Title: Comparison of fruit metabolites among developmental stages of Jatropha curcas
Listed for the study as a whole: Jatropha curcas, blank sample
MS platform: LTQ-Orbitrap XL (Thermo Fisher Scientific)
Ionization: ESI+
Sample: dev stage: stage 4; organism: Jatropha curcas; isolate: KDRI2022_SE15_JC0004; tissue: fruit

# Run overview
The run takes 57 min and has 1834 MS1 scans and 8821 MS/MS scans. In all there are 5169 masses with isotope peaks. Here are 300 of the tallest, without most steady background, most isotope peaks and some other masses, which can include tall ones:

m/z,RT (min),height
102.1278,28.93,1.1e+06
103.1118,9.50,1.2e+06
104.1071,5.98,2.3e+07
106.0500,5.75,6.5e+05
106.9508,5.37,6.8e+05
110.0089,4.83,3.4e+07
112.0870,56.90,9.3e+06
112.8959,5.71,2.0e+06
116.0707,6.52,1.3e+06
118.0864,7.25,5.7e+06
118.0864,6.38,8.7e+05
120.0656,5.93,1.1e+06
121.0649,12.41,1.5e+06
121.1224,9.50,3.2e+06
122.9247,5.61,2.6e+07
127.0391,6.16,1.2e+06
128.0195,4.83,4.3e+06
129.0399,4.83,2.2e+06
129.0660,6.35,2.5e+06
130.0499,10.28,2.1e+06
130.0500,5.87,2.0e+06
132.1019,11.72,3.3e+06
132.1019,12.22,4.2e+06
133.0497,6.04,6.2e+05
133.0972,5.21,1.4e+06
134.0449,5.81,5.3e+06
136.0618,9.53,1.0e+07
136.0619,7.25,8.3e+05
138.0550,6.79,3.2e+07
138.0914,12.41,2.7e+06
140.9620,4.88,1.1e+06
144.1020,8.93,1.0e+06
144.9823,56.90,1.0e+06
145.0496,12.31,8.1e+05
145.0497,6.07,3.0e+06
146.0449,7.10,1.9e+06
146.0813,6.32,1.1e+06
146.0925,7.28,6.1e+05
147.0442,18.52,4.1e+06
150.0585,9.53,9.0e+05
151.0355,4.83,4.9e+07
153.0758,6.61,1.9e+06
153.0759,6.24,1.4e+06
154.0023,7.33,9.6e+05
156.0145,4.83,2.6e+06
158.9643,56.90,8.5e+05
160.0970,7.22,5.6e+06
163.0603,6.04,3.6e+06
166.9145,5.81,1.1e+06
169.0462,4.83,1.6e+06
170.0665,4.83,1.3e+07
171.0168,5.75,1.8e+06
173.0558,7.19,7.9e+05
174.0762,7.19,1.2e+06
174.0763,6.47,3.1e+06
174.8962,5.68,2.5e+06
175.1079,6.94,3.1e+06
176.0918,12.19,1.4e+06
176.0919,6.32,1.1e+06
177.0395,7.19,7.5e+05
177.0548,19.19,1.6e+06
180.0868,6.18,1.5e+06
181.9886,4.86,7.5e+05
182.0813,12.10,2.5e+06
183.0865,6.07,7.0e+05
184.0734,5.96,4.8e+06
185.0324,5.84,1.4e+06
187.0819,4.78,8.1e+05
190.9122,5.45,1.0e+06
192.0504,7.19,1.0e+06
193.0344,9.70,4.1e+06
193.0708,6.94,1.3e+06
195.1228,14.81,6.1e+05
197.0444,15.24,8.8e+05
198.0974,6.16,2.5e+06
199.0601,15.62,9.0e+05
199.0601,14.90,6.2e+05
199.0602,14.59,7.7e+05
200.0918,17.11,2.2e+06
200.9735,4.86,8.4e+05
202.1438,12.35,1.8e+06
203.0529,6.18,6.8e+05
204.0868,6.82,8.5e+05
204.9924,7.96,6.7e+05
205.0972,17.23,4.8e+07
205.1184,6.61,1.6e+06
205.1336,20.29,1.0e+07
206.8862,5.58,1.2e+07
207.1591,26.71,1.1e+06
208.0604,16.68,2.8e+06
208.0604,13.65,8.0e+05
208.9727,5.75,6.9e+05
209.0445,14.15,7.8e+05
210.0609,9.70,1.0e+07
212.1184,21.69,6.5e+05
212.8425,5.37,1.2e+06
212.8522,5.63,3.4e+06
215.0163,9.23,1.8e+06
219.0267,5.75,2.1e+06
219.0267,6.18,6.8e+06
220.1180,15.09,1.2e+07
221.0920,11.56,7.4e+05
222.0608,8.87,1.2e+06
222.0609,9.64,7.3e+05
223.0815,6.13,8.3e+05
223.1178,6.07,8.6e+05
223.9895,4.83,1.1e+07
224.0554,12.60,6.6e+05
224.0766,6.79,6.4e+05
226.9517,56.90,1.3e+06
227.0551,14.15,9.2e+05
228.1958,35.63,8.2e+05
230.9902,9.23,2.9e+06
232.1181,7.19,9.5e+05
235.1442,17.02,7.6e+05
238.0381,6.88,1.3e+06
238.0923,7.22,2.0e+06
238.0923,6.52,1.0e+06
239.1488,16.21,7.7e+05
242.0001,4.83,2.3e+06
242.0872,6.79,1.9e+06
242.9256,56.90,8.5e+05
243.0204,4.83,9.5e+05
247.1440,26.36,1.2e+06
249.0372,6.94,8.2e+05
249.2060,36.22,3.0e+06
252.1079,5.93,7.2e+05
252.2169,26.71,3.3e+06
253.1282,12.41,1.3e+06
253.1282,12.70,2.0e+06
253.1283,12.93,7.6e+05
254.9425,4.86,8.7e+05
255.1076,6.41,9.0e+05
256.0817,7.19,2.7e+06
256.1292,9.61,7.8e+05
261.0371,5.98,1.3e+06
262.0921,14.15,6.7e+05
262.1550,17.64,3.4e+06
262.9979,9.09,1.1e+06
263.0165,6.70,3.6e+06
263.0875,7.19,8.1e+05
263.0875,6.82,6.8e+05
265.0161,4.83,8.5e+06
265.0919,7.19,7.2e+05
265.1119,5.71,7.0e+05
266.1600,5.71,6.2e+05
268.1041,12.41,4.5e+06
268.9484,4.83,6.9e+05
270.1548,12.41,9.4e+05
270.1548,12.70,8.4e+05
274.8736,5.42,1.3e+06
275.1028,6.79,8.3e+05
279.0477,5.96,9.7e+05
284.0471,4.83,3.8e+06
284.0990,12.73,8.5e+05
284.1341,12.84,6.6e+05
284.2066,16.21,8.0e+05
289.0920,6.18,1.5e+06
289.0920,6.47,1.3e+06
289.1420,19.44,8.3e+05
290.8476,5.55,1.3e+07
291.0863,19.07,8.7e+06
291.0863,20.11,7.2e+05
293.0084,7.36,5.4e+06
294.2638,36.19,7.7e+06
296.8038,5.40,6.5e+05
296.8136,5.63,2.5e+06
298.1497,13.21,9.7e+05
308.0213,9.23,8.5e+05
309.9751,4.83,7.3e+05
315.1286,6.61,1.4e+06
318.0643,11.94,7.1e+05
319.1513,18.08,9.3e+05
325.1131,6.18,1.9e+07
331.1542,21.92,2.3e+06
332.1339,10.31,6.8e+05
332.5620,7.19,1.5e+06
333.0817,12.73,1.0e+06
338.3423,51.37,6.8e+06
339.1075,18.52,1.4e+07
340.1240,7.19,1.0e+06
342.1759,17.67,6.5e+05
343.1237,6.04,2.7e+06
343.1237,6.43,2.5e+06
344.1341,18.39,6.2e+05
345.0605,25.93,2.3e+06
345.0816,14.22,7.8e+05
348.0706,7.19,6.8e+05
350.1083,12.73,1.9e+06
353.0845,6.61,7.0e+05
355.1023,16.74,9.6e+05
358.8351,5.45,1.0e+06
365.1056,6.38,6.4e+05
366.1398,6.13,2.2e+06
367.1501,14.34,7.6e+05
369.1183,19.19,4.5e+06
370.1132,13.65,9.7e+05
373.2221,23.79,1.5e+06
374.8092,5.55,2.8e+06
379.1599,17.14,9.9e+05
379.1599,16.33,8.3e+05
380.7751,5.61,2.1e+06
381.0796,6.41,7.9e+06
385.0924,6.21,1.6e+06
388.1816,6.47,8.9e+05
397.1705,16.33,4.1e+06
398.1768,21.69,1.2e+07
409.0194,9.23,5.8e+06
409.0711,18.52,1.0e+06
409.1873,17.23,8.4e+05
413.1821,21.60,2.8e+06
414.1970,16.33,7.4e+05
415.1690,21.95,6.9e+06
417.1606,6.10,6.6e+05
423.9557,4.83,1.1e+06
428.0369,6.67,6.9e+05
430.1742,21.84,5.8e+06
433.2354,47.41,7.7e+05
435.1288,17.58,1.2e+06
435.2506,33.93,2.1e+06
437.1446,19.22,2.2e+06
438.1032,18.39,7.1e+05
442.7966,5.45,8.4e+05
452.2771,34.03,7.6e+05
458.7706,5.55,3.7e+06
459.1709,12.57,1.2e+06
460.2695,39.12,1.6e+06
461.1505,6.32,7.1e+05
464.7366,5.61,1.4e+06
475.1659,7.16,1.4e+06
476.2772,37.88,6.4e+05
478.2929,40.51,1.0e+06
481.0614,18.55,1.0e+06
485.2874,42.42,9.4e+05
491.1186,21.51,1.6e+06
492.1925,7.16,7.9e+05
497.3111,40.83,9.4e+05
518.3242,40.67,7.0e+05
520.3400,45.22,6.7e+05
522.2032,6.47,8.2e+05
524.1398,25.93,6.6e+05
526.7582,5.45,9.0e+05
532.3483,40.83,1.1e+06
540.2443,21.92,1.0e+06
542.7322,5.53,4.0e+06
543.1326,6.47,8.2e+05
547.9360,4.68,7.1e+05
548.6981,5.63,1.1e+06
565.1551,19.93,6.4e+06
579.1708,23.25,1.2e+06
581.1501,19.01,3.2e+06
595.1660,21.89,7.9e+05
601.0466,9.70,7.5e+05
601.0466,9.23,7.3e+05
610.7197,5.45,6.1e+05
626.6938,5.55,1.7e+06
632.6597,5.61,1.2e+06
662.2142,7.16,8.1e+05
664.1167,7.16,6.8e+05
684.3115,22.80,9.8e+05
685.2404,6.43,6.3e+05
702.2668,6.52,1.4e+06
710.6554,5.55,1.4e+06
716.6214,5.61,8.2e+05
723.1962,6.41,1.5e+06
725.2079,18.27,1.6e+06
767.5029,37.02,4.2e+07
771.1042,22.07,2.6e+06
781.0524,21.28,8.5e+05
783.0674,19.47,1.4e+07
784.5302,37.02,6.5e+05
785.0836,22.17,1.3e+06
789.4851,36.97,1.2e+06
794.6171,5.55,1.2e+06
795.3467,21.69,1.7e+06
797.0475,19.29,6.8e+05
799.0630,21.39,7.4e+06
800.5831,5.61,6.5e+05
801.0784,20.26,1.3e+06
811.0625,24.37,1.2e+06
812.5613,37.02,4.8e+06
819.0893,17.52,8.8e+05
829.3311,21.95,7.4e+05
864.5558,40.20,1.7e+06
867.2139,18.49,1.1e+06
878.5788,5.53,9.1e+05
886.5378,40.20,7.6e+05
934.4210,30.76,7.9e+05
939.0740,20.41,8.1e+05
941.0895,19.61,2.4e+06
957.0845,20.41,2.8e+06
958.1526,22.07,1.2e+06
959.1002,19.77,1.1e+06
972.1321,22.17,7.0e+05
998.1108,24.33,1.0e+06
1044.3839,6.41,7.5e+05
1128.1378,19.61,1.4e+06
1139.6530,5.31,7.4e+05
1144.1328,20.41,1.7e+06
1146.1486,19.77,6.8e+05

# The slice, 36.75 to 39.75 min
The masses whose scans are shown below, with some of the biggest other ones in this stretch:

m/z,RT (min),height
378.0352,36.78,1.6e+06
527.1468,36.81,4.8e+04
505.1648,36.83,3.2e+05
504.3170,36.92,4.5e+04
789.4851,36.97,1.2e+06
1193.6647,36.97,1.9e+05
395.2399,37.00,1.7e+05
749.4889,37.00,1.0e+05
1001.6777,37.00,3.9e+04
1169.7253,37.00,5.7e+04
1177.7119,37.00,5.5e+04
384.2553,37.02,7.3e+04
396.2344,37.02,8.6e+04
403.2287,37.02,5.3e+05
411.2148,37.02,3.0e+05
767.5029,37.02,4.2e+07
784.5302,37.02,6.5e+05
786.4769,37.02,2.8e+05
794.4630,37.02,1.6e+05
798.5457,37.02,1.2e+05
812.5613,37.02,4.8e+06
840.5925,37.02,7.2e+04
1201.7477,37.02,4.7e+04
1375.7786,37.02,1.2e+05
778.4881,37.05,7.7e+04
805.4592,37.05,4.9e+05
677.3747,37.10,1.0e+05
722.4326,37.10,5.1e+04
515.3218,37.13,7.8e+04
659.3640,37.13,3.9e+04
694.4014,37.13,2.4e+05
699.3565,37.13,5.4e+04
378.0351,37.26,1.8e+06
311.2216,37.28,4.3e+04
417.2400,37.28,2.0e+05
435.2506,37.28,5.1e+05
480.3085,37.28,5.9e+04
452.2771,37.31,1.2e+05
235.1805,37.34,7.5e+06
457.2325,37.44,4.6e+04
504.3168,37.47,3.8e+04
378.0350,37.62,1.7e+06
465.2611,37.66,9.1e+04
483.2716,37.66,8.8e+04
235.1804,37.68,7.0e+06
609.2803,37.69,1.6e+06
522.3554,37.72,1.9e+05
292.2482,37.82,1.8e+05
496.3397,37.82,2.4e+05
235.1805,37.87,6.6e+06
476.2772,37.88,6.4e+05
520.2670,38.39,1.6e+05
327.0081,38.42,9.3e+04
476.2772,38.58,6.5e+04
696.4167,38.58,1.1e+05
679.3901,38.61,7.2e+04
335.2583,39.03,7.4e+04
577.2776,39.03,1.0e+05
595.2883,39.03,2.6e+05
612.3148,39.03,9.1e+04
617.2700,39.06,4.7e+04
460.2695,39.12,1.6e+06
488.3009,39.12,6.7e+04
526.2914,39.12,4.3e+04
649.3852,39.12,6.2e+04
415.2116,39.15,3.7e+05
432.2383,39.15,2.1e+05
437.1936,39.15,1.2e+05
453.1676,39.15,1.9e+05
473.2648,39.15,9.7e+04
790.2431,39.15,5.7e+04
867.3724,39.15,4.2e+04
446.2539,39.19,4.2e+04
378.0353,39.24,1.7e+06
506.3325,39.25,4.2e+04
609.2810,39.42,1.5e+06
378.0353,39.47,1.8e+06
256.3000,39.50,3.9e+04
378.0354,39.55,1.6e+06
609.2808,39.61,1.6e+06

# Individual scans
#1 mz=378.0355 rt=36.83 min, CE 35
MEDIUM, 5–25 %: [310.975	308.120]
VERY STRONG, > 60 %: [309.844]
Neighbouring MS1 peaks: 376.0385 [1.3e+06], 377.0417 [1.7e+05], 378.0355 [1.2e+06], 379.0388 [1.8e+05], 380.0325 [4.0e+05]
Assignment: Reads as inorganic or metal-containing ion. This scan alone may not settle the call.

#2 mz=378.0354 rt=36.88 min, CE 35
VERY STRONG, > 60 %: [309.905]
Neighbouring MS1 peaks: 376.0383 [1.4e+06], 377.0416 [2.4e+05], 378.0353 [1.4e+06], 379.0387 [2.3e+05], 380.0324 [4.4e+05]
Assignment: Reads as inorganic or metal-containing ion. This scan alone may not settle the call.

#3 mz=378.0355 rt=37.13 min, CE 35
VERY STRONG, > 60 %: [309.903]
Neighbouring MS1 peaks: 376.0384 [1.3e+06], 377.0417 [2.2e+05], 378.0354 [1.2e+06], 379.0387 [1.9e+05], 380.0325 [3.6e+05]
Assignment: Reads as inorganic or metal-containing ion. This scan alone may not settle the call.

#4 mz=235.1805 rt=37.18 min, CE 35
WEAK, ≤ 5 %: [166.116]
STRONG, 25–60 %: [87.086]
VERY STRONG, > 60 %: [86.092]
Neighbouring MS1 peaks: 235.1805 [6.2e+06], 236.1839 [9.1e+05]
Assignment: Best ion formula, uncertain: C14H23N2O+. Much of the strong signal is not assigned to this ion.

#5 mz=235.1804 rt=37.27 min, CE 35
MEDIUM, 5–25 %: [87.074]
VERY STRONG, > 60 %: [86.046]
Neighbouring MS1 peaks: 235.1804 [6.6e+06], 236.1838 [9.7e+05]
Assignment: Best ion formula, uncertain: C14H23N2O+.

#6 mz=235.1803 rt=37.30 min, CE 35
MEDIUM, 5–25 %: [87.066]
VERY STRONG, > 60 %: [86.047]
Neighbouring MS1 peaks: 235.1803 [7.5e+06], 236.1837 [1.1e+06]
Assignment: Best ion formula, uncertain: C14H23N2O+.

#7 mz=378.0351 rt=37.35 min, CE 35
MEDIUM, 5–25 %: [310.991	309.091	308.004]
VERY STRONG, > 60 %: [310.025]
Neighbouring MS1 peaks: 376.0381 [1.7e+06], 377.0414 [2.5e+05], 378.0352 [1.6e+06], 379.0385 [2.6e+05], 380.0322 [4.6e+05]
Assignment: Reads as inorganic or metal-containing ion. This scan alone may not settle the call.

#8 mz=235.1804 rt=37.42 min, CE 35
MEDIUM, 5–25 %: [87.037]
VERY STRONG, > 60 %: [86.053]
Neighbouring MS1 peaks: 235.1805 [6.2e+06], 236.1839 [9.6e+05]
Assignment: Best ion formula, uncertain: C14H23N2O+. Much of the strong signal is not assigned to this ion.

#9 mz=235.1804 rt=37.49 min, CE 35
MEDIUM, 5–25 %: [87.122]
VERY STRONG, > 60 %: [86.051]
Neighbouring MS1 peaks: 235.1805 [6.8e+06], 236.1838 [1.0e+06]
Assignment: Best ion formula, uncertain: C14H23N2O+. Much of the strong signal is not assigned to this ion.

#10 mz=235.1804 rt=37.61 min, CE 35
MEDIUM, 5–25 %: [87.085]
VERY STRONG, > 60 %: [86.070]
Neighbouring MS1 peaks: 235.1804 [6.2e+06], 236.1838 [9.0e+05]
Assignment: Best ion formula, uncertain: C14H23N2O+. Much of the strong signal is not assigned to this ion.

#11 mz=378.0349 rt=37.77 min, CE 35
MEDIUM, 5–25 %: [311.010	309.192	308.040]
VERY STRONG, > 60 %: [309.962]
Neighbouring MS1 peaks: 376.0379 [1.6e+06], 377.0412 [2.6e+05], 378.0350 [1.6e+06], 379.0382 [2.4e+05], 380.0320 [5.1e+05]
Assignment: Reads as inorganic or metal-containing ion. This scan alone may not settle the call.

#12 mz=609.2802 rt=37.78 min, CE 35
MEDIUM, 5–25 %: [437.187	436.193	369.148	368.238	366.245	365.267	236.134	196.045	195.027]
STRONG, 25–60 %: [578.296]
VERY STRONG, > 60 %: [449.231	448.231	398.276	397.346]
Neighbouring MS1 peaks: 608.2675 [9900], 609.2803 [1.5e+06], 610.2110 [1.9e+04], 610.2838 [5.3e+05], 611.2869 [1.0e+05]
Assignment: [M+H]+ of C33H40N2O9; best candidate, uncertain: Reserpine, COC(=O)C1C2CC3c4[nH]c5cc(OC)ccc5c4CCN3CC2CC(OC(=O)c2cc(OC)c(OC)c(OC)c2)C1OC. This scan alone may not settle the call.
Chance of each structure for C33H40N2O9 [M+H]+: Reserpine, COC(=O)C1C2CC3c4[nH]c5cc(OC)ccc5c4CCN3CC2CC(OC(=O)c2cc(OC)c(OC)c(OC)c2)C1OC 0.58; something else 0.42
Peaks: m/z 195.027 C9H7O5+; m/z 196.045 C5H10NO7+; m/z 366.245 C24H32NO2+; m/z 368.238 C27H30N+; m/z 436.193 C22H30NO8+ (loss of C11H11NO)

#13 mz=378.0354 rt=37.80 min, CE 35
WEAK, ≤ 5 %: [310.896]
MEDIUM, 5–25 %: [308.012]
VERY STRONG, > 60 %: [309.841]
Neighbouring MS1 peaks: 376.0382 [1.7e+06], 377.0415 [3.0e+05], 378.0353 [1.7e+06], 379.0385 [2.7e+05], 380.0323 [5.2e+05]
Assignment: Reads as inorganic or metal-containing ion. This scan alone may not settle the call.

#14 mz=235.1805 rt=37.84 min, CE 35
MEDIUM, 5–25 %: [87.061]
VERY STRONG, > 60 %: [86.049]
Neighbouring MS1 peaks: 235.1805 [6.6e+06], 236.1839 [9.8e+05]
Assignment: Best ion formula, uncertain: C14H23N2O+.

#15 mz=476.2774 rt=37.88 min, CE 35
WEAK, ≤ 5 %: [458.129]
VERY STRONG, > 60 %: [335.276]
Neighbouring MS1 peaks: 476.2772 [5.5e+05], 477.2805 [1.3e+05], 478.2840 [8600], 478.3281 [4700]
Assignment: Best ion formula, uncertain: C23H43NO7P+. This scan alone may not settle the call.

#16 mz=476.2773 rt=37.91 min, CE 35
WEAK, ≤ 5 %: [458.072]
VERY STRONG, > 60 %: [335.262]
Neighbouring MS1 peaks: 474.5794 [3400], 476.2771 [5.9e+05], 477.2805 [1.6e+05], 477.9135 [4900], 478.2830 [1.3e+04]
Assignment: A weak lead: LPE 18:3, C23H42NO7P, [M+H]+. This scan alone may not settle the call.

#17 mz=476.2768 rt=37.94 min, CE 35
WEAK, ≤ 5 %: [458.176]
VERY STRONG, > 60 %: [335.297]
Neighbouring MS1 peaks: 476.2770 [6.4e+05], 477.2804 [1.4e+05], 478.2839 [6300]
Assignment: Best ion formula, uncertain: C23H43NO7P+. This scan alone may not settle the call.
Peaks: m/z 335.297 C22H39O2+ (loss of CH4NO5P)

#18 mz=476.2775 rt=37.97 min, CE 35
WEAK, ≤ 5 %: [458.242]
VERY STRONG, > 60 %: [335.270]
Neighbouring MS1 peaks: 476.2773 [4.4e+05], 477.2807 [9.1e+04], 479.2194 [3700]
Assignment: Best ion formula, uncertain: C23H43NO7P+. This scan alone may not settle the call.
Peaks: m/z 335.270 C18H40O3P+ (loss of C5H3NO4)

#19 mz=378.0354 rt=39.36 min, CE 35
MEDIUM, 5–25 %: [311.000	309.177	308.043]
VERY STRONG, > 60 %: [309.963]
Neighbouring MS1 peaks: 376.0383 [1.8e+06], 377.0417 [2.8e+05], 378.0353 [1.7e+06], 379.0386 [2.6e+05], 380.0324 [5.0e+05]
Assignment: Reads as inorganic or metal-containing ion. This scan alone may not settle the call.

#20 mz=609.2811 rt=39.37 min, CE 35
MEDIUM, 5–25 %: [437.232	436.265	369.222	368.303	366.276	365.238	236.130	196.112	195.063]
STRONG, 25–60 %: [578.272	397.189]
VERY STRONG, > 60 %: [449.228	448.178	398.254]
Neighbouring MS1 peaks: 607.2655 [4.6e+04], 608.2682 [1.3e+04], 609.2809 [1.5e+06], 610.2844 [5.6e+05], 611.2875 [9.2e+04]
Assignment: Best ion formula, uncertain: C33H41N2O9+. This scan alone may not settle the call.
Peaks: m/z 196.112 C14H14N+; m/z 448.178 C26H26NO6+ (loss of C7H15NO3); m/z 449.228 C23H33N2O7+ (loss of C10H8O2)

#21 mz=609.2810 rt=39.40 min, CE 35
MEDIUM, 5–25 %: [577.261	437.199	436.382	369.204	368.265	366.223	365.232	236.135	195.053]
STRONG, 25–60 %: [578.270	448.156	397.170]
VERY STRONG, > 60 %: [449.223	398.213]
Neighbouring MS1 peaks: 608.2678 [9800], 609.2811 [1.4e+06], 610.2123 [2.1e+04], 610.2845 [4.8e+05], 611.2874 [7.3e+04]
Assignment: [M+H]+ of C33H40N2O9; best candidate, uncertain: Reserpine, COC(=O)C1C2CC3c4[nH]c5cc(OC)ccc5c4CCN3CC2CC(OC(=O)c2cc(OC)c(OC)c(OC)c2)C1OC. This scan alone may not settle the call.
Chance of each structure for C33H40N2O9 [M+H]+: Reserpine, COC(=O)C1C2CC3c4[nH]c5cc(OC)ccc5c4CCN3CC2CC(OC(=O)c2cc(OC)c(OC)c(OC)c2)C1OC 0.58; Methoserpidine, COC(=O)C1C2CC3c4[nH]c5ccc(OC)cc5c4CCN3CC2CC(OC(=O)c2cc(OC)c(OC)c(OC)c2)C1OC 0.11; something else 0.31
Peaks: m/z 366.223 C27H28N+; m/z 398.213 C27H28NO2+; m/z 437.199 C26H29O6+ (loss of C7H12N2O3); m/z 448.156 C22H26NO9+ (loss of C11H15N); m/z 449.223 C30H29N2O2+

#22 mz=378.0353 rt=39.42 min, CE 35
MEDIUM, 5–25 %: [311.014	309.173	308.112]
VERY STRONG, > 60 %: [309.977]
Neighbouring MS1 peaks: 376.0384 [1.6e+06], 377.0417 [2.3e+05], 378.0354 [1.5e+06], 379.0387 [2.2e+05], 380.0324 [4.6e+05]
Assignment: Reads as inorganic or metal-containing ion. This scan alone may not settle the call.

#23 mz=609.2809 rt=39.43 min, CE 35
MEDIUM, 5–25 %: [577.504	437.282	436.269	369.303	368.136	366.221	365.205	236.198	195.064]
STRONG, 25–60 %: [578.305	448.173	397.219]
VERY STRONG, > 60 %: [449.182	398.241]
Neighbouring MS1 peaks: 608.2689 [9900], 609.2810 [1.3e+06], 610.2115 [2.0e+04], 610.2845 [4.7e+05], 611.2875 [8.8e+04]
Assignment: [M+H]+ of C33H40N2O9; best candidate, uncertain: Reserpine, COC(=O)C1C2CC3c4[nH]c5cc(OC)ccc5c4CCN3CC2CC(OC(=O)c2cc(OC)c(OC)c(OC)c2)C1OC.
Chance of each structure for C33H40N2O9 [M+H]+: Reserpine, COC(=O)C1C2CC3c4[nH]c5cc(OC)ccc5c4CCN3CC2CC(OC(=O)c2cc(OC)c(OC)c(OC)c2)C1OC 0.56; something else 0.44
Peaks: m/z 195.064 C10H11O4+; m/z 366.221 C27H28N+; m/z 368.136 C17H22NO8+; m/z 448.173 C26H26NO6+ (loss of C7H15NO3); m/z 449.182 C23H29O9+ (loss of C10H12N2)

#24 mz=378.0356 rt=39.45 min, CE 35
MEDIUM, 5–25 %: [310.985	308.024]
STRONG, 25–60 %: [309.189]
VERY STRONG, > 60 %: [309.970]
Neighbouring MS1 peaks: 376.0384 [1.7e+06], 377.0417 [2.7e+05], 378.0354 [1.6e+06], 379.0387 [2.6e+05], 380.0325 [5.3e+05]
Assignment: Reads as inorganic or metal-containing ion.

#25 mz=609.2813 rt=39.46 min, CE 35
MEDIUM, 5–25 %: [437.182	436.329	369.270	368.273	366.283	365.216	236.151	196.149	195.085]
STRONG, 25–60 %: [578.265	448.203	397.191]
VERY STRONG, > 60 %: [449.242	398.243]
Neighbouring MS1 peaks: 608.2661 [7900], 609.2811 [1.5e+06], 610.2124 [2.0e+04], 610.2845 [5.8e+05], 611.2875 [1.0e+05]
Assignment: [M+H]+ of C33H40N2O9; best candidate, uncertain: Reserpine, COC(=O)C1C2CC3c4[nH]c5cc(OC)ccc5c4CCN3CC2CC(OC(=O)c2cc(OC)c(OC)c(OC)c2)C1OC. This scan alone may not settle the call.
Chance of each structure for C33H40N2O9 [M+H]+: Reserpine, COC(=O)C1C2CC3c4[nH]c5cc(OC)ccc5c4CCN3CC2CC(OC(=O)c2cc(OC)c(OC)c(OC)c2)C1OC 0.58; Methoserpidine, COC(=O)C1C2CC3c4[nH]c5ccc(OC)cc5c4CCN3CC2CC(OC(=O)c2cc(OC)c(OC)c(OC)c2)C1OC 0.11; something else 0.31
Peaks: m/z 195.085 C7H15O6+; m/z 236.151 C10H22NO5+; m/z 365.216 C17H33O8+; m/z 397.191 C26H25N2O2+; m/z 437.182 C22H29O9+ (loss of C11H12N2); m/z 449.242 C27H33N2O4+ (loss of C6H8O5)

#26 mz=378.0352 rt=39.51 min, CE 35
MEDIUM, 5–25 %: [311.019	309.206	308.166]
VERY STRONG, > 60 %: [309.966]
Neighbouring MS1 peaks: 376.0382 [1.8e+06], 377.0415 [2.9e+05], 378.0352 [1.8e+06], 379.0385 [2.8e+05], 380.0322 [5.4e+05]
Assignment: Reads as inorganic or metal-containing ion. This scan alone may not settle the call.

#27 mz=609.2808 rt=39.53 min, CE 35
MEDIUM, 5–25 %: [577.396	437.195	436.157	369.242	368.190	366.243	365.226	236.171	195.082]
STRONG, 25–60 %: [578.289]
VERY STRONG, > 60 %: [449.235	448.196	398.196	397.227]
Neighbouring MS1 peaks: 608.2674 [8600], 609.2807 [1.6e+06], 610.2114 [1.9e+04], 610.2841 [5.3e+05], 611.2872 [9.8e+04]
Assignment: [M+H]+ of C33H40N2O9; best candidate, uncertain: Reserpine, COC(=O)C1C2CC3c4[nH]c5cc(OC)ccc5c4CCN3CC2CC(OC(=O)c2cc(OC)c(OC)c(OC)c2)C1OC. This scan alone may not settle the call.
Chance of each structure for C33H40N2O9 [M+H]+: Reserpine, COC(=O)C1C2CC3c4[nH]c5cc(OC)ccc5c4CCN3CC2CC(OC(=O)c2cc(OC)c(OC)c(OC)c2)C1OC 0.58; Methoserpidine, COC(=O)C1C2CC3c4[nH]c5ccc(OC)cc5c4CCN3CC2CC(OC(=O)c2cc(OC)c(OC)c(OC)c2)C1OC 0.11; something else 0.31
Peaks: m/z 195.082 C14H11O+; m/z 366.243 C24H32NO2+; m/z 368.190 C15H30NO9+; m/z 369.242 C24H33O3+; m/z 397.227 C27H29N2O+; m/z 398.196 C23H28NO5+; m/z 436.157 C21H26NO9+ (loss of C12H15N); m/z 448.196 C23H30NO8+ (loss of C10H11NO)

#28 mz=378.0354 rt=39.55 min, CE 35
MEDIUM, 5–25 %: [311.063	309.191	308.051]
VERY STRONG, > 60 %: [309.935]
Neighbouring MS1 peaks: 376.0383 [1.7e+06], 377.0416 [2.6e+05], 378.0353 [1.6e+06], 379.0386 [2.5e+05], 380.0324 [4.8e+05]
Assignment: Reads as inorganic or metal-containing ion. This scan alone may not settle the call.

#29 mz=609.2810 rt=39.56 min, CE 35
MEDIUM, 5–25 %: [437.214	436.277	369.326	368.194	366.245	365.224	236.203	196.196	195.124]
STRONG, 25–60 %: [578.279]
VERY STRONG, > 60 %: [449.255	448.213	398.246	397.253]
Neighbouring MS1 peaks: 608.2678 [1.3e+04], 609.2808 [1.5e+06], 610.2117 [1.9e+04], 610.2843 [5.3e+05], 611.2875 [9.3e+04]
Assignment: [M+H]+ of C33H40N2O9; best candidate, uncertain: Reserpine, COC(=O)C1C2CC3c4[nH]c5cc(OC)ccc5c4CCN3CC2CC(OC(=O)c2cc(OC)c(OC)c(OC)c2)C1OC. This scan alone may not settle the call.
Chance of each structure for C33H40N2O9 [M+H]+: Reserpine, COC(=O)C1C2CC3c4[nH]c5cc(OC)ccc5c4CCN3CC2CC(OC(=O)c2cc(OC)c(OC)c(OC)c2)C1OC 0.58; Methoserpidine, COC(=O)C1C2CC3c4[nH]c5ccc(OC)cc5c4CCN3CC2CC(OC(=O)c2cc(OC)c(OC)c(OC)c2)C1OC 0.11; something else 0.31
Peaks: m/z 195.124 C8H19O5+; m/z 236.203 C15H26NO+; m/z 366.245 C24H32NO2+; m/z 398.246 C28H32NO+; m/z 448.213 C27H30NO5+ (loss of C6H11NO4)

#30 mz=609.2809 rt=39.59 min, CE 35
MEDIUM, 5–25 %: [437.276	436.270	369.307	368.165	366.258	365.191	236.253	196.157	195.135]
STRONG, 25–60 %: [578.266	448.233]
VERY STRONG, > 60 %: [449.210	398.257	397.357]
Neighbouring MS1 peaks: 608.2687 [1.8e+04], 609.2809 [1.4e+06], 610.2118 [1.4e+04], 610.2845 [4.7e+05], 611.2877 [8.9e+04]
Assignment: [M+H]+ of C33H40N2O9; best candidate, uncertain: Reserpine, COC(=O)C1C2CC3c4[nH]c5cc(OC)ccc5c4CCN3CC2CC(OC(=O)c2cc(OC)c(OC)c(OC)c2)C1OC. This scan alone may not settle the call.
Chance of each structure for C33H40N2O9 [M+H]+: Reserpine, COC(=O)C1C2CC3c4[nH]c5cc(OC)ccc5c4CCN3CC2CC(OC(=O)c2cc(OC)c(OC)c(OC)c2)C1OC 0.58; Methoserpidine, COC(=O)C1C2CC3c4[nH]c5ccc(OC)cc5c4CCN3CC2CC(OC(=O)c2cc(OC)c(OC)c(OC)c2)C1OC 0.11; something else 0.31
Peaks: m/z 195.135 C7H19N2O4+; m/z 368.165 C25H22NO2+; m/z 448.233 C24H34NO7+ (loss of C9H7NO2)

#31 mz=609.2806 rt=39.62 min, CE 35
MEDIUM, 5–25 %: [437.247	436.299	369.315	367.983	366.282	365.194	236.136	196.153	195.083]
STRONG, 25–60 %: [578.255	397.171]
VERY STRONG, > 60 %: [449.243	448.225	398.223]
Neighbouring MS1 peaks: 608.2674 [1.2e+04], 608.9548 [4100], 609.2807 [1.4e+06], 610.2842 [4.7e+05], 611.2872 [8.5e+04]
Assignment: [M+H]+ of C33H40N2O9; best candidate, uncertain: Reserpine, COC(=O)C1C2CC3c4[nH]c5cc(OC)ccc5c4CCN3CC2CC(OC(=O)c2cc(OC)c(OC)c(OC)c2)C1OC. This scan alone may not settle the call.
Chance of each structure for C33H40N2O9 [M+H]+: Reserpine, COC(=O)C1C2CC3c4[nH]c5cc(OC)ccc5c4CCN3CC2CC(OC(=O)c2cc(OC)c(OC)c(OC)c2)C1OC 0.58; Methoserpidine, COC(=O)C1C2CC3c4[nH]c5ccc(OC)cc5c4CCN3CC2CC(OC(=O)c2cc(OC)c(OC)c(OC)c2)C1OC 0.11; something else 0.31
Peaks: m/z 366.282 C25H36NO+; m/z 448.225 C31H30NO2+; m/z 449.243 C27H33N2O4+ (loss of C6H8O5)

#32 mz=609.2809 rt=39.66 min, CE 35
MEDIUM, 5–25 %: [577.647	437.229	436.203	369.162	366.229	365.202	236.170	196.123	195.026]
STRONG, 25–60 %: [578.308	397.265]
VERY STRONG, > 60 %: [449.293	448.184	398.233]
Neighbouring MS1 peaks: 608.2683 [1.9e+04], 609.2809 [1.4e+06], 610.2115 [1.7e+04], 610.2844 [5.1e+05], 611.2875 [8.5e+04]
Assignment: [M+H]+ of C33H40N2O9; best candidate, uncertain: Reserpine, COC(=O)C1C2CC3c4[nH]c5cc(OC)ccc5c4CCN3CC2CC(OC(=O)c2cc(OC)c(OC)c(OC)c2)C1OC. This scan alone may not settle the call.
Chance of each structure for C33H40N2O9 [M+H]+: Reserpine, COC(=O)C1C2CC3c4[nH]c5cc(OC)ccc5c4CCN3CC2CC(OC(=O)c2cc(OC)c(OC)c(OC)c2)C1OC 0.58; Methoserpidine, COC(=O)C1C2CC3c4[nH]c5ccc(OC)cc5c4CCN3CC2CC(OC(=O)c2cc(OC)c(OC)c(OC)c2)C1OC 0.11; something else 0.31
Peaks: m/z 195.026 C4H7N2O7+; m/z 365.202 C26H25N2+; m/z 366.229 C20H32NO5+; m/z 397.265 C28H33N2+; m/z 398.233 C24H32NO4+

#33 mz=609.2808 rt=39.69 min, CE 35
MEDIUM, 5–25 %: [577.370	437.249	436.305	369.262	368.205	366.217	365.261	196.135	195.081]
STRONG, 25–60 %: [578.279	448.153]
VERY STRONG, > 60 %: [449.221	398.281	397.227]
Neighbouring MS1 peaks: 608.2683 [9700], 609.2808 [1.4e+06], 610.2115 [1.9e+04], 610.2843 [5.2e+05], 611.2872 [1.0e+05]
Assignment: Best ion formula, uncertain: C33H41N2O9+. This scan alone may not settle the call.
Peaks: m/z 195.081 C14H11O+; m/z 196.135 C11H18NO2+; m/z 368.205 C19H30NO6+; m/z 397.227 C27H29N2O+

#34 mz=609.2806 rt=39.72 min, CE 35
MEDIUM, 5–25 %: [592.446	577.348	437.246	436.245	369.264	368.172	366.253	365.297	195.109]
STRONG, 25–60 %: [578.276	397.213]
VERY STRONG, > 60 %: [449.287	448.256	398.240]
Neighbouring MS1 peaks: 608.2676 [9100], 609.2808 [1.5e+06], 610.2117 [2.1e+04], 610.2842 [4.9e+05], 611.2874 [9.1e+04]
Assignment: Best ion formula, uncertain: C33H41N2O9+.

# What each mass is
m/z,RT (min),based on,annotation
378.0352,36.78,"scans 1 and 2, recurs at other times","probably an inorganic or metal-containing ion (perhaps background, or a peak's tail)"
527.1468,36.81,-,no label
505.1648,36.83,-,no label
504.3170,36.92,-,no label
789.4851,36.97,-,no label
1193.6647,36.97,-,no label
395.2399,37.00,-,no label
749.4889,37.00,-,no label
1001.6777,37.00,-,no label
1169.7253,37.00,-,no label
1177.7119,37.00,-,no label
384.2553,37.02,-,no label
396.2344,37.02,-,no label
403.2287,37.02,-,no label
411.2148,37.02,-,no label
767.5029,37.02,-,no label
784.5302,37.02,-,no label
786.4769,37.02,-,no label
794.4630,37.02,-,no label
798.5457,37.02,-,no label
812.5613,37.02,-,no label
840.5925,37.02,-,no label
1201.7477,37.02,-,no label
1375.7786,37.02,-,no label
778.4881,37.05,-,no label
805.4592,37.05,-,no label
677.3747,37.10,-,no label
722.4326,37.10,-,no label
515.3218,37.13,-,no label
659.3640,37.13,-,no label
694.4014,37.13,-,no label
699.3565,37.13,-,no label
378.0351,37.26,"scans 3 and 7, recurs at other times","probably an inorganic or metal-containing ion (perhaps background, or a peak's tail)"
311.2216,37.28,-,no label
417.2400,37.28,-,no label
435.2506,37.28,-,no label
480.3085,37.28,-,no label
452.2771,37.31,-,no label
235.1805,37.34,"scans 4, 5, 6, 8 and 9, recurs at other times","tentatively C14H23N2O+ (the spectrum may be mixed) (perhaps background, or a peak's tail)"
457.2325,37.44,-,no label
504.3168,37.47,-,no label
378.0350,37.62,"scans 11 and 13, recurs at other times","probably an inorganic or metal-containing ion (perhaps background, or a peak's tail)"
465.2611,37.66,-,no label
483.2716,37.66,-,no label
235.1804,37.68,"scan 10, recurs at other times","tentatively C14H23N2O+ (the spectrum may be mixed) (perhaps background, or a peak's tail)"
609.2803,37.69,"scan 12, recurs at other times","tentatively Reserpine, C33H40N2O9 [M+H]+, often an added standard (perhaps background, or a peak's tail)"
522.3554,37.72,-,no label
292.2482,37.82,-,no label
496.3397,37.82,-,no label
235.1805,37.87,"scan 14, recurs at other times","tentatively C14H23N2O+ (perhaps background, or a peak's tail)"
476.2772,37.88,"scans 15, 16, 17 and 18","tentatively LPE 18:3, C23H42NO7P [M+H]+"
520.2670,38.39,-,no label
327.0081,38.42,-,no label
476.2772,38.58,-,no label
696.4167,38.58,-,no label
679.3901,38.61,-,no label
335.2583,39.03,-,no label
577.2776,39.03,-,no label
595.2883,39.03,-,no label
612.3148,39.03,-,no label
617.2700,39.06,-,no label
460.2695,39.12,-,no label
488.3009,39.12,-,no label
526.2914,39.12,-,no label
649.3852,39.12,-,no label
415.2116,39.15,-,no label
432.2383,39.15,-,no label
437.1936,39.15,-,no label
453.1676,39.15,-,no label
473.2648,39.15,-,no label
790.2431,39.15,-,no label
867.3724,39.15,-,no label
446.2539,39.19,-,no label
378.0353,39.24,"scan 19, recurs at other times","probably an inorganic or metal-containing ion (perhaps background, or a peak's tail)"
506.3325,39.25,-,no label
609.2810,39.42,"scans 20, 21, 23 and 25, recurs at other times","tentatively Reserpine, C33H40N2O9 [M+H]+, often an added standard (perhaps background, or a peak's tail)"
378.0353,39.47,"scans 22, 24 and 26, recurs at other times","probably an inorganic or metal-containing ion (perhaps background, or a peak's tail)"
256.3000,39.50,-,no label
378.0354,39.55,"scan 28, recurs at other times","probably an inorganic or metal-containing ion (perhaps background, or a peak's tail)"
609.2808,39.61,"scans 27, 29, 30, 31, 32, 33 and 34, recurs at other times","tentatively Reserpine, C33H40N2O9 [M+H]+, often an added standard (perhaps background, or a peak's tail)"